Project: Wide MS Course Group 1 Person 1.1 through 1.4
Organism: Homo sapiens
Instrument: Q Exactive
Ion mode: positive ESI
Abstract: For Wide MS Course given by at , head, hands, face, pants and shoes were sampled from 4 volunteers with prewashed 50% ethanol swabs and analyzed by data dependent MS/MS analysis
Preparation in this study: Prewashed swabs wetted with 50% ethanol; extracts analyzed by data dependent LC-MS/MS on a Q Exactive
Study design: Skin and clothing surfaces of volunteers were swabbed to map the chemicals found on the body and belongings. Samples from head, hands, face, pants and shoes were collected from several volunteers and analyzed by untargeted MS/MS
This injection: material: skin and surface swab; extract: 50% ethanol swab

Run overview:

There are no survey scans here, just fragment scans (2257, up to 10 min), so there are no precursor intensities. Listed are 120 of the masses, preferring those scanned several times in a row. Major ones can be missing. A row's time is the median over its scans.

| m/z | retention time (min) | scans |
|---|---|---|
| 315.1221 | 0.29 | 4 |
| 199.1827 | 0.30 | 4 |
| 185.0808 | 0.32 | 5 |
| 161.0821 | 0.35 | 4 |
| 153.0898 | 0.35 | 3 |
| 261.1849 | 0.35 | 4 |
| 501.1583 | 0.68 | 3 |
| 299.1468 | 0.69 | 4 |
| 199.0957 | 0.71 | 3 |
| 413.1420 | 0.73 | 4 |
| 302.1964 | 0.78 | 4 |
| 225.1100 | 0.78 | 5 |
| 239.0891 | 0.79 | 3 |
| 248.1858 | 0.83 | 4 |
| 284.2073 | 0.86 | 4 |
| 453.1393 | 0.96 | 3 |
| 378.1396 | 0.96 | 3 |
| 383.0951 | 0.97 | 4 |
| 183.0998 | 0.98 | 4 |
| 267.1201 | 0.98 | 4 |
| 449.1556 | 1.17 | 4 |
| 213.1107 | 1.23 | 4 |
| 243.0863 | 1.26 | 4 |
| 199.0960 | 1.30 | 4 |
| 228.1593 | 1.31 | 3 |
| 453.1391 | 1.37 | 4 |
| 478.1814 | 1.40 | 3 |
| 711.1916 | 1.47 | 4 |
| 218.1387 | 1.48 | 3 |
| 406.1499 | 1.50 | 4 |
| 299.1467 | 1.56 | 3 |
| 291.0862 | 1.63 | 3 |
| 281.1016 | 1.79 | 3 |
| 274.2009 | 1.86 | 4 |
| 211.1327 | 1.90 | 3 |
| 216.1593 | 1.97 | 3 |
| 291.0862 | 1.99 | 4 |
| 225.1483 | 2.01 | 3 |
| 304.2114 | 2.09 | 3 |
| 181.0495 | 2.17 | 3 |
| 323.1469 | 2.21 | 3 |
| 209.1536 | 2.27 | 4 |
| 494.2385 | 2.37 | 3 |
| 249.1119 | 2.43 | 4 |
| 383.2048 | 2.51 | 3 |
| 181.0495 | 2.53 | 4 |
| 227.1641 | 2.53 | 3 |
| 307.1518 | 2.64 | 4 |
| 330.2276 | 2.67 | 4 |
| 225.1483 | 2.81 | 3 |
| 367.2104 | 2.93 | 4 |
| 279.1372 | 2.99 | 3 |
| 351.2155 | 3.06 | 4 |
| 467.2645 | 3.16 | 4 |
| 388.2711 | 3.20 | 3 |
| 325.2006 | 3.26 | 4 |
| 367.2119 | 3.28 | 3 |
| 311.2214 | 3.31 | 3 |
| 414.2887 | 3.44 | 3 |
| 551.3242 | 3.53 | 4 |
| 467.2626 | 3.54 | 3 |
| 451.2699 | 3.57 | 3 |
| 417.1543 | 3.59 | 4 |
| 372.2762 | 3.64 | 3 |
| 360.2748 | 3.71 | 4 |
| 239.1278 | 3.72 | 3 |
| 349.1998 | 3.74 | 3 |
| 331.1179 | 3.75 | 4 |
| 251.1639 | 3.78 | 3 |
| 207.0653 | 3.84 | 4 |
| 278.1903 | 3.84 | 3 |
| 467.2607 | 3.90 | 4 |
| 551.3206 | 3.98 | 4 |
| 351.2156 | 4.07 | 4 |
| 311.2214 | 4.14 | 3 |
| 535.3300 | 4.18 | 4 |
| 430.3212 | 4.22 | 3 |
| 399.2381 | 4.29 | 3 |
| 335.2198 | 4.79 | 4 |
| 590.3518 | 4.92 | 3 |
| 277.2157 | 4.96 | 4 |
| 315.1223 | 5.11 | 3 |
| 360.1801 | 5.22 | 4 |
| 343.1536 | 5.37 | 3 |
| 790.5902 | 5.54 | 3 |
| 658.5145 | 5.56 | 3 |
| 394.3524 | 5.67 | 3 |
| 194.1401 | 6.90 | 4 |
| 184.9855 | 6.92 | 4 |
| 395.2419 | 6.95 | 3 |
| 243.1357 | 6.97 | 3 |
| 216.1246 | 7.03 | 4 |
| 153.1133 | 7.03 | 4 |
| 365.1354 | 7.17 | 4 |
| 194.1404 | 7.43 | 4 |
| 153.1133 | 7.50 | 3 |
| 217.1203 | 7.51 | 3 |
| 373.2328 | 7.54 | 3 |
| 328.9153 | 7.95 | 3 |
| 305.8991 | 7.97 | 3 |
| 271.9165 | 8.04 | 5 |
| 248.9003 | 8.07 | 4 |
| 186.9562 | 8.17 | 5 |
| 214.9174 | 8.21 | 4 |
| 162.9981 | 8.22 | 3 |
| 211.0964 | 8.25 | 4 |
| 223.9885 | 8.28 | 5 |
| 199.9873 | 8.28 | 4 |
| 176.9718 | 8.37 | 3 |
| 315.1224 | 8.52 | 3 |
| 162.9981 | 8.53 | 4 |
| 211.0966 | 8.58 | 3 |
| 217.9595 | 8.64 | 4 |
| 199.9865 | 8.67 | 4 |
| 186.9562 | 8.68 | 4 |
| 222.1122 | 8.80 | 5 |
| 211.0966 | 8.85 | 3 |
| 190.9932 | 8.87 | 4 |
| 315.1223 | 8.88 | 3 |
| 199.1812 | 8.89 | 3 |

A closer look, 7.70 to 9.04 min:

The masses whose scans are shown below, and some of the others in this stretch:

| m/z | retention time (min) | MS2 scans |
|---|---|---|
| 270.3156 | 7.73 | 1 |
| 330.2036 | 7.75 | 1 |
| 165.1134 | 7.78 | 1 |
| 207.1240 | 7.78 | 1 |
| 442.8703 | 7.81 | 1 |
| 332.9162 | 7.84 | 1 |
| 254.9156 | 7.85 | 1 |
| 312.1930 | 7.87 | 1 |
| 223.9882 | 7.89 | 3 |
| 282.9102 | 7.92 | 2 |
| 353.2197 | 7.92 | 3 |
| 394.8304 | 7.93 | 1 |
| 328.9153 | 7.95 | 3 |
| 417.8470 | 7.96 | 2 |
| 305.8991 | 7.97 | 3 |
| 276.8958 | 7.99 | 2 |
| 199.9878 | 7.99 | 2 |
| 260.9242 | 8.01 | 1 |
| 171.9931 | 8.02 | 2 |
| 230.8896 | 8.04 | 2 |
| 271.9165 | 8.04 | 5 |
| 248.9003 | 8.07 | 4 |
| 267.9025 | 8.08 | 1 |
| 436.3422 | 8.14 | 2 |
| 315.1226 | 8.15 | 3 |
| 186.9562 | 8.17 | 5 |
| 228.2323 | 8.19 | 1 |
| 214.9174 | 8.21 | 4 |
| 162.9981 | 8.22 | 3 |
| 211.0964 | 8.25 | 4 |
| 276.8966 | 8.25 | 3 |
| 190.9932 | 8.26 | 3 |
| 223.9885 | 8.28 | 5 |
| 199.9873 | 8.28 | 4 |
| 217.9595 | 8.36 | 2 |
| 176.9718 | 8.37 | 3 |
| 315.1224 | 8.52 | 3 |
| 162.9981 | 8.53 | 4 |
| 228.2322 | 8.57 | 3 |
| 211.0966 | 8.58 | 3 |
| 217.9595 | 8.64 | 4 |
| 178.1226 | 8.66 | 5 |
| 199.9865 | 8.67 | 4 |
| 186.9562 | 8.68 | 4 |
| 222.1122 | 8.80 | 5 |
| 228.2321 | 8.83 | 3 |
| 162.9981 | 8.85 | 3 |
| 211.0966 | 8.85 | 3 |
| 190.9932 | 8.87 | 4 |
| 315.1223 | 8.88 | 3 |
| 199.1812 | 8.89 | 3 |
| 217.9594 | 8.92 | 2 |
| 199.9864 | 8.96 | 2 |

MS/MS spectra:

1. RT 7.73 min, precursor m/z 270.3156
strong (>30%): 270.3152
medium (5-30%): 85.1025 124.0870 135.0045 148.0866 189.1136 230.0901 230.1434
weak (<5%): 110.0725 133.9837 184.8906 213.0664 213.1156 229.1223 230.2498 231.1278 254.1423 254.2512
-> Tentative composition C18H40N+.

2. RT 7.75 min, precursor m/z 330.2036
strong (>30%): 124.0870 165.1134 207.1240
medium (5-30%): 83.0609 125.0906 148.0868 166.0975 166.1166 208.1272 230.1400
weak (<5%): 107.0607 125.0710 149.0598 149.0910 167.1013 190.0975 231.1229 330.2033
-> Low-mass fragments fit 166.0975 C8H12N3O+, 124.0870 C6H10N3+, 83.0609 C4H7N2+. Formula candidates: C16H24N7O+ 0.12. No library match.

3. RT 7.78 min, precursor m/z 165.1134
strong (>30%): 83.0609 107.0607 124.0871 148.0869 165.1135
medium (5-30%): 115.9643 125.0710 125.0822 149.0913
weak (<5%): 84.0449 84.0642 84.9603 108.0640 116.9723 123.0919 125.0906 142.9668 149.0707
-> Ion formula C8H13N4+; adduct and structure open. (p = 1.00).
Peak assignments:
- 165.1135: C8H13N4+ (precursor)
- 148.0869: C8H10N3+
- 125.0822: C5H9N4+
- 124.0871: C6H10N3+
- 107.0607: C6H7N2+
- 83.0609: C4H7N2+

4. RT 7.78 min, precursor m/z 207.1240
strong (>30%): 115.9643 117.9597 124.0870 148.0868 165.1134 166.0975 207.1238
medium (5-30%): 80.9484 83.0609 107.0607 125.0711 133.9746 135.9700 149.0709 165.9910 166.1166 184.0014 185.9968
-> Ion formula C10H15N4O+; adduct and structure open. (p = 0.95).
Peak assignments:
- 207.1238: C10H15N4O+ (precursor)
- 166.0975: C8H12N3O+
- 165.1134: C8H13N4+
- 149.0709: C8H9N2O+
- 148.0868: C8H10N3+
- 125.0711: C6H9N2O+
- 124.0870: C6H10N3+
- 107.0607: C6H7N2+
- 83.0609: C4H7N2+

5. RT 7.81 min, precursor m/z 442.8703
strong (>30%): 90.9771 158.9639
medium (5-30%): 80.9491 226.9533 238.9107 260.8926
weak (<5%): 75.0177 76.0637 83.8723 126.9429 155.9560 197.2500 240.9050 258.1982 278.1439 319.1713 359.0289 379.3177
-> Likely inorganic or metal-containing ion. (p = 0.80)

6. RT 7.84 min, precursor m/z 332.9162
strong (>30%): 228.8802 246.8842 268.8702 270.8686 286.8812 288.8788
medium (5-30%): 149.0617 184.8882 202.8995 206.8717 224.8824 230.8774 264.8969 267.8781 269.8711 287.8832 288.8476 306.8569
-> Likely inorganic or metal-containing ion. (p = 0.80)

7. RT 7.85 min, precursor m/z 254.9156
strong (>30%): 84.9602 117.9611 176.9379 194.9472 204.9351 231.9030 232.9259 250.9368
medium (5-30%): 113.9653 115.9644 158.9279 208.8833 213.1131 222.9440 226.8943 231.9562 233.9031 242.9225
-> Likely inorganic or metal-containing ion. (p = 0.80)

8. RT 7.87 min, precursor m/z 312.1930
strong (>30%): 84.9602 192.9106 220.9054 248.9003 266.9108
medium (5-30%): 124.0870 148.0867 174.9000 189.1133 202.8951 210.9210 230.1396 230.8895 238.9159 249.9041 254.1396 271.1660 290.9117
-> Low-mass fragments fit 148.0867 C8H10N3+, 124.0870 C6H10N3+. No formula scored well. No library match.

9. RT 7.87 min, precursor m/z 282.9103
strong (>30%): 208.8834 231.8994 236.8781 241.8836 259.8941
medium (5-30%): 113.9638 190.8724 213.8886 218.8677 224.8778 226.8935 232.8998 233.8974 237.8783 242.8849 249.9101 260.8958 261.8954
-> Likely inorganic or metal-containing ion. (p = 0.80)

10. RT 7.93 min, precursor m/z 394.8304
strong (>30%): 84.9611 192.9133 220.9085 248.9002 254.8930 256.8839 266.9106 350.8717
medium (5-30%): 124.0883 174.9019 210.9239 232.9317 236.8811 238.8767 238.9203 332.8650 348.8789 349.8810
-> Likely inorganic or metal-containing ion. (p = 0.80)

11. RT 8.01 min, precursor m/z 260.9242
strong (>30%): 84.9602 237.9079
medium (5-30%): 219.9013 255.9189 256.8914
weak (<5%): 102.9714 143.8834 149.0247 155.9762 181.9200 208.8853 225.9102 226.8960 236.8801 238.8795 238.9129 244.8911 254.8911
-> Likely inorganic or metal-containing ion. (p = 0.80)

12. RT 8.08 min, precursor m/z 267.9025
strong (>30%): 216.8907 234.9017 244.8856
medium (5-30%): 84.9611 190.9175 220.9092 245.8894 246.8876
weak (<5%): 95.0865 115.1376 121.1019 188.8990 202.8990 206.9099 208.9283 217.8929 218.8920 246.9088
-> Likely inorganic or metal-containing ion. (p = 0.80)

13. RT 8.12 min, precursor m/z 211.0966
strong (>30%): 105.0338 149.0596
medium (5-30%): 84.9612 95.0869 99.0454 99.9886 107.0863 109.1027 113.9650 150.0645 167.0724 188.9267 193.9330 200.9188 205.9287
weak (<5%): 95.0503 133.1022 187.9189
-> Likely formula C11H14O4 ([M+H]+, ion C11H15O4+). (p = 0.73).
Peak assignments:
- 149.0596: C9H9O2+
- 133.1022: C10H13+
- 107.0863: C8H11+
- 105.0338: C7H5O+
Structure candidates for C11H14O4 [M+H]+, most likely first:
- 2-(2-Hydroxyethoxy)ethyl benzoate, O=C(OCCOCCO)c1ccccc1 (0.19)
- 3-(2,3-dihydro-1,4-benzodioxin-6-yl)propane-1,1-diol, OC(O)CCc1ccc2c(c1)OCCO2 (0.04)
- not listed (0.77)

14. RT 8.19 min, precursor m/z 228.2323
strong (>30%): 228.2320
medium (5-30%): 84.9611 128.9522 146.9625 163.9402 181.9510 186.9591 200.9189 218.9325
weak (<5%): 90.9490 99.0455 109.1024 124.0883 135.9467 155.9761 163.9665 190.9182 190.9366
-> Likely inorganic or metal-containing ion. This scan alone may not settle the call. (p = 0.78)

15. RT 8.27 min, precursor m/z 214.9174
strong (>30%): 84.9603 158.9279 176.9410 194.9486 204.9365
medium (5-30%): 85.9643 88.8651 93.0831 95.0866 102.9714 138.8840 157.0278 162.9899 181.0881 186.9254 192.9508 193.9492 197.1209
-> Likely inorganic or metal-containing ion. (p = 0.80)

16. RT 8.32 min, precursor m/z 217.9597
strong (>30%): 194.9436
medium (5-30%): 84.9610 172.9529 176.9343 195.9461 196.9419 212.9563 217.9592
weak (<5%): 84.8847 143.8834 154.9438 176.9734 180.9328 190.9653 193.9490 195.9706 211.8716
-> Likely inorganic or metal-containing ion. (p = 0.80)

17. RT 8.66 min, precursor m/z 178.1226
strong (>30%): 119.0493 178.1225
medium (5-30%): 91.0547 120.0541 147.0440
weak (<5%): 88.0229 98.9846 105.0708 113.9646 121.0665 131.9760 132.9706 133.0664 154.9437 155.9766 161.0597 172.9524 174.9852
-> Ion formula C11H16NO+; adduct and structure open. (p = 1.00).
Peak assignments:
- 178.1225: C11H16NO+ (precursor)
- 119.0493: C8H7O+
- 91.0547: C7H7+

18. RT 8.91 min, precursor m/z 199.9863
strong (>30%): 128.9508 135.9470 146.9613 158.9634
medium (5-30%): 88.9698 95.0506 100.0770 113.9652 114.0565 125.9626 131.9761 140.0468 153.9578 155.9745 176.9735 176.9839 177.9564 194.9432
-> Likely inorganic or metal-containing ion. (p = 0.80)

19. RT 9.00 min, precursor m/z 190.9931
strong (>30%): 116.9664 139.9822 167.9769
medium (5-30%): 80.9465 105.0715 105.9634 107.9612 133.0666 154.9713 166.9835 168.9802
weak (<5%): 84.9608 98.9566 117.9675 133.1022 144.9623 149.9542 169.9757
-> Likely inorganic or metal-containing ion. (p = 0.80)

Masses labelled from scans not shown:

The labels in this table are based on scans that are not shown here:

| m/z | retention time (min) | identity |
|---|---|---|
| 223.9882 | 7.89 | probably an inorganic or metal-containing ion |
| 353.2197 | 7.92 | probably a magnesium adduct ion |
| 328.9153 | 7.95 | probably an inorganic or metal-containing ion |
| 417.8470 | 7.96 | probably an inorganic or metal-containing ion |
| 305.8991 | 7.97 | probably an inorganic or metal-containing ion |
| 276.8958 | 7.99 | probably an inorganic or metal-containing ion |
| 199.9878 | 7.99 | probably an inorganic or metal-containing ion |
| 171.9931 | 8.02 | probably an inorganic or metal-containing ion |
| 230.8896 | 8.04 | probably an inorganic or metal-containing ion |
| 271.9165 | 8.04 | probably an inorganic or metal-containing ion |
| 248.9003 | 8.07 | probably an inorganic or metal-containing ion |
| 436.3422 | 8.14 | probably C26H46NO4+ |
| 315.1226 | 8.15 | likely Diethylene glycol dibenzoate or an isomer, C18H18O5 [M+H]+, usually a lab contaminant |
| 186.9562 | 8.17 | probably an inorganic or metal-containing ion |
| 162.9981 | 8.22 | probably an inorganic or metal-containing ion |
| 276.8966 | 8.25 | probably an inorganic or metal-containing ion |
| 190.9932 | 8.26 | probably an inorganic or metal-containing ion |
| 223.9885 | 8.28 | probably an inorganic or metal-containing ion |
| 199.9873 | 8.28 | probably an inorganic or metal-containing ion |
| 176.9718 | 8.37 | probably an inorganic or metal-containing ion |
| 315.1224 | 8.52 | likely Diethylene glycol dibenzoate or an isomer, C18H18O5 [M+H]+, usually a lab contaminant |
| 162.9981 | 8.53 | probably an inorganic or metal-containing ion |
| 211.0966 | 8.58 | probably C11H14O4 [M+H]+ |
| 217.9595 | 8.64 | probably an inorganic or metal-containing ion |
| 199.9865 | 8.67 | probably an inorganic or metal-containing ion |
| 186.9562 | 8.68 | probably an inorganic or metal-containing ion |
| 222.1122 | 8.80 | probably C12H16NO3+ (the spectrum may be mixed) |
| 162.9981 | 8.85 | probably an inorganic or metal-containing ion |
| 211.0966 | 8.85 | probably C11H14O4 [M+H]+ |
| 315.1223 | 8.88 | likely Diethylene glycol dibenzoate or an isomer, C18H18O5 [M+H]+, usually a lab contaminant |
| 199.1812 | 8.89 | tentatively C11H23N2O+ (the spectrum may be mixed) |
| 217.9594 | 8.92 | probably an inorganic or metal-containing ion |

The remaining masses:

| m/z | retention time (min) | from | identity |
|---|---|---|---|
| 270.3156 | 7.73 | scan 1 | tentatively C18H40N+ |
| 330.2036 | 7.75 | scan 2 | no label |
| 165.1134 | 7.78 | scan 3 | C8H13N4+ |
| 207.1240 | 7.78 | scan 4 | C10H15N4O+ |
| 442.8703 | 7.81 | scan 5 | probably an inorganic or metal-containing ion |
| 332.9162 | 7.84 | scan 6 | probably an inorganic or metal-containing ion |
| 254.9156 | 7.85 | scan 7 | probably an inorganic or metal-containing ion |
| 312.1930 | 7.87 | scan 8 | no label |
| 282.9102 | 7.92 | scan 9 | probably an inorganic or metal-containing ion |
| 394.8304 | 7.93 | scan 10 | probably an inorganic or metal-containing ion |
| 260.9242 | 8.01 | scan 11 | probably an inorganic or metal-containing ion |
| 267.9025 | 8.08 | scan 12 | probably an inorganic or metal-containing ion |
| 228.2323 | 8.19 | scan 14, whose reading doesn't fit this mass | no label |
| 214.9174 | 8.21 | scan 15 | probably an inorganic or metal-containing ion |
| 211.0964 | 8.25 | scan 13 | probably C11H14O4 [M+H]+ |
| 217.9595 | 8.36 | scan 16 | probably an inorganic or metal-containing ion |
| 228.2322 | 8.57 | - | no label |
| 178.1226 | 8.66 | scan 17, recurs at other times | C11H16NO+ (perhaps background, or a peak's tail) |
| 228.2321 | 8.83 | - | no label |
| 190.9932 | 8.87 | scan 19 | probably an inorganic or metal-containing ion |
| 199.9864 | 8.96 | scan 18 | probably an inorganic or metal-containing ion |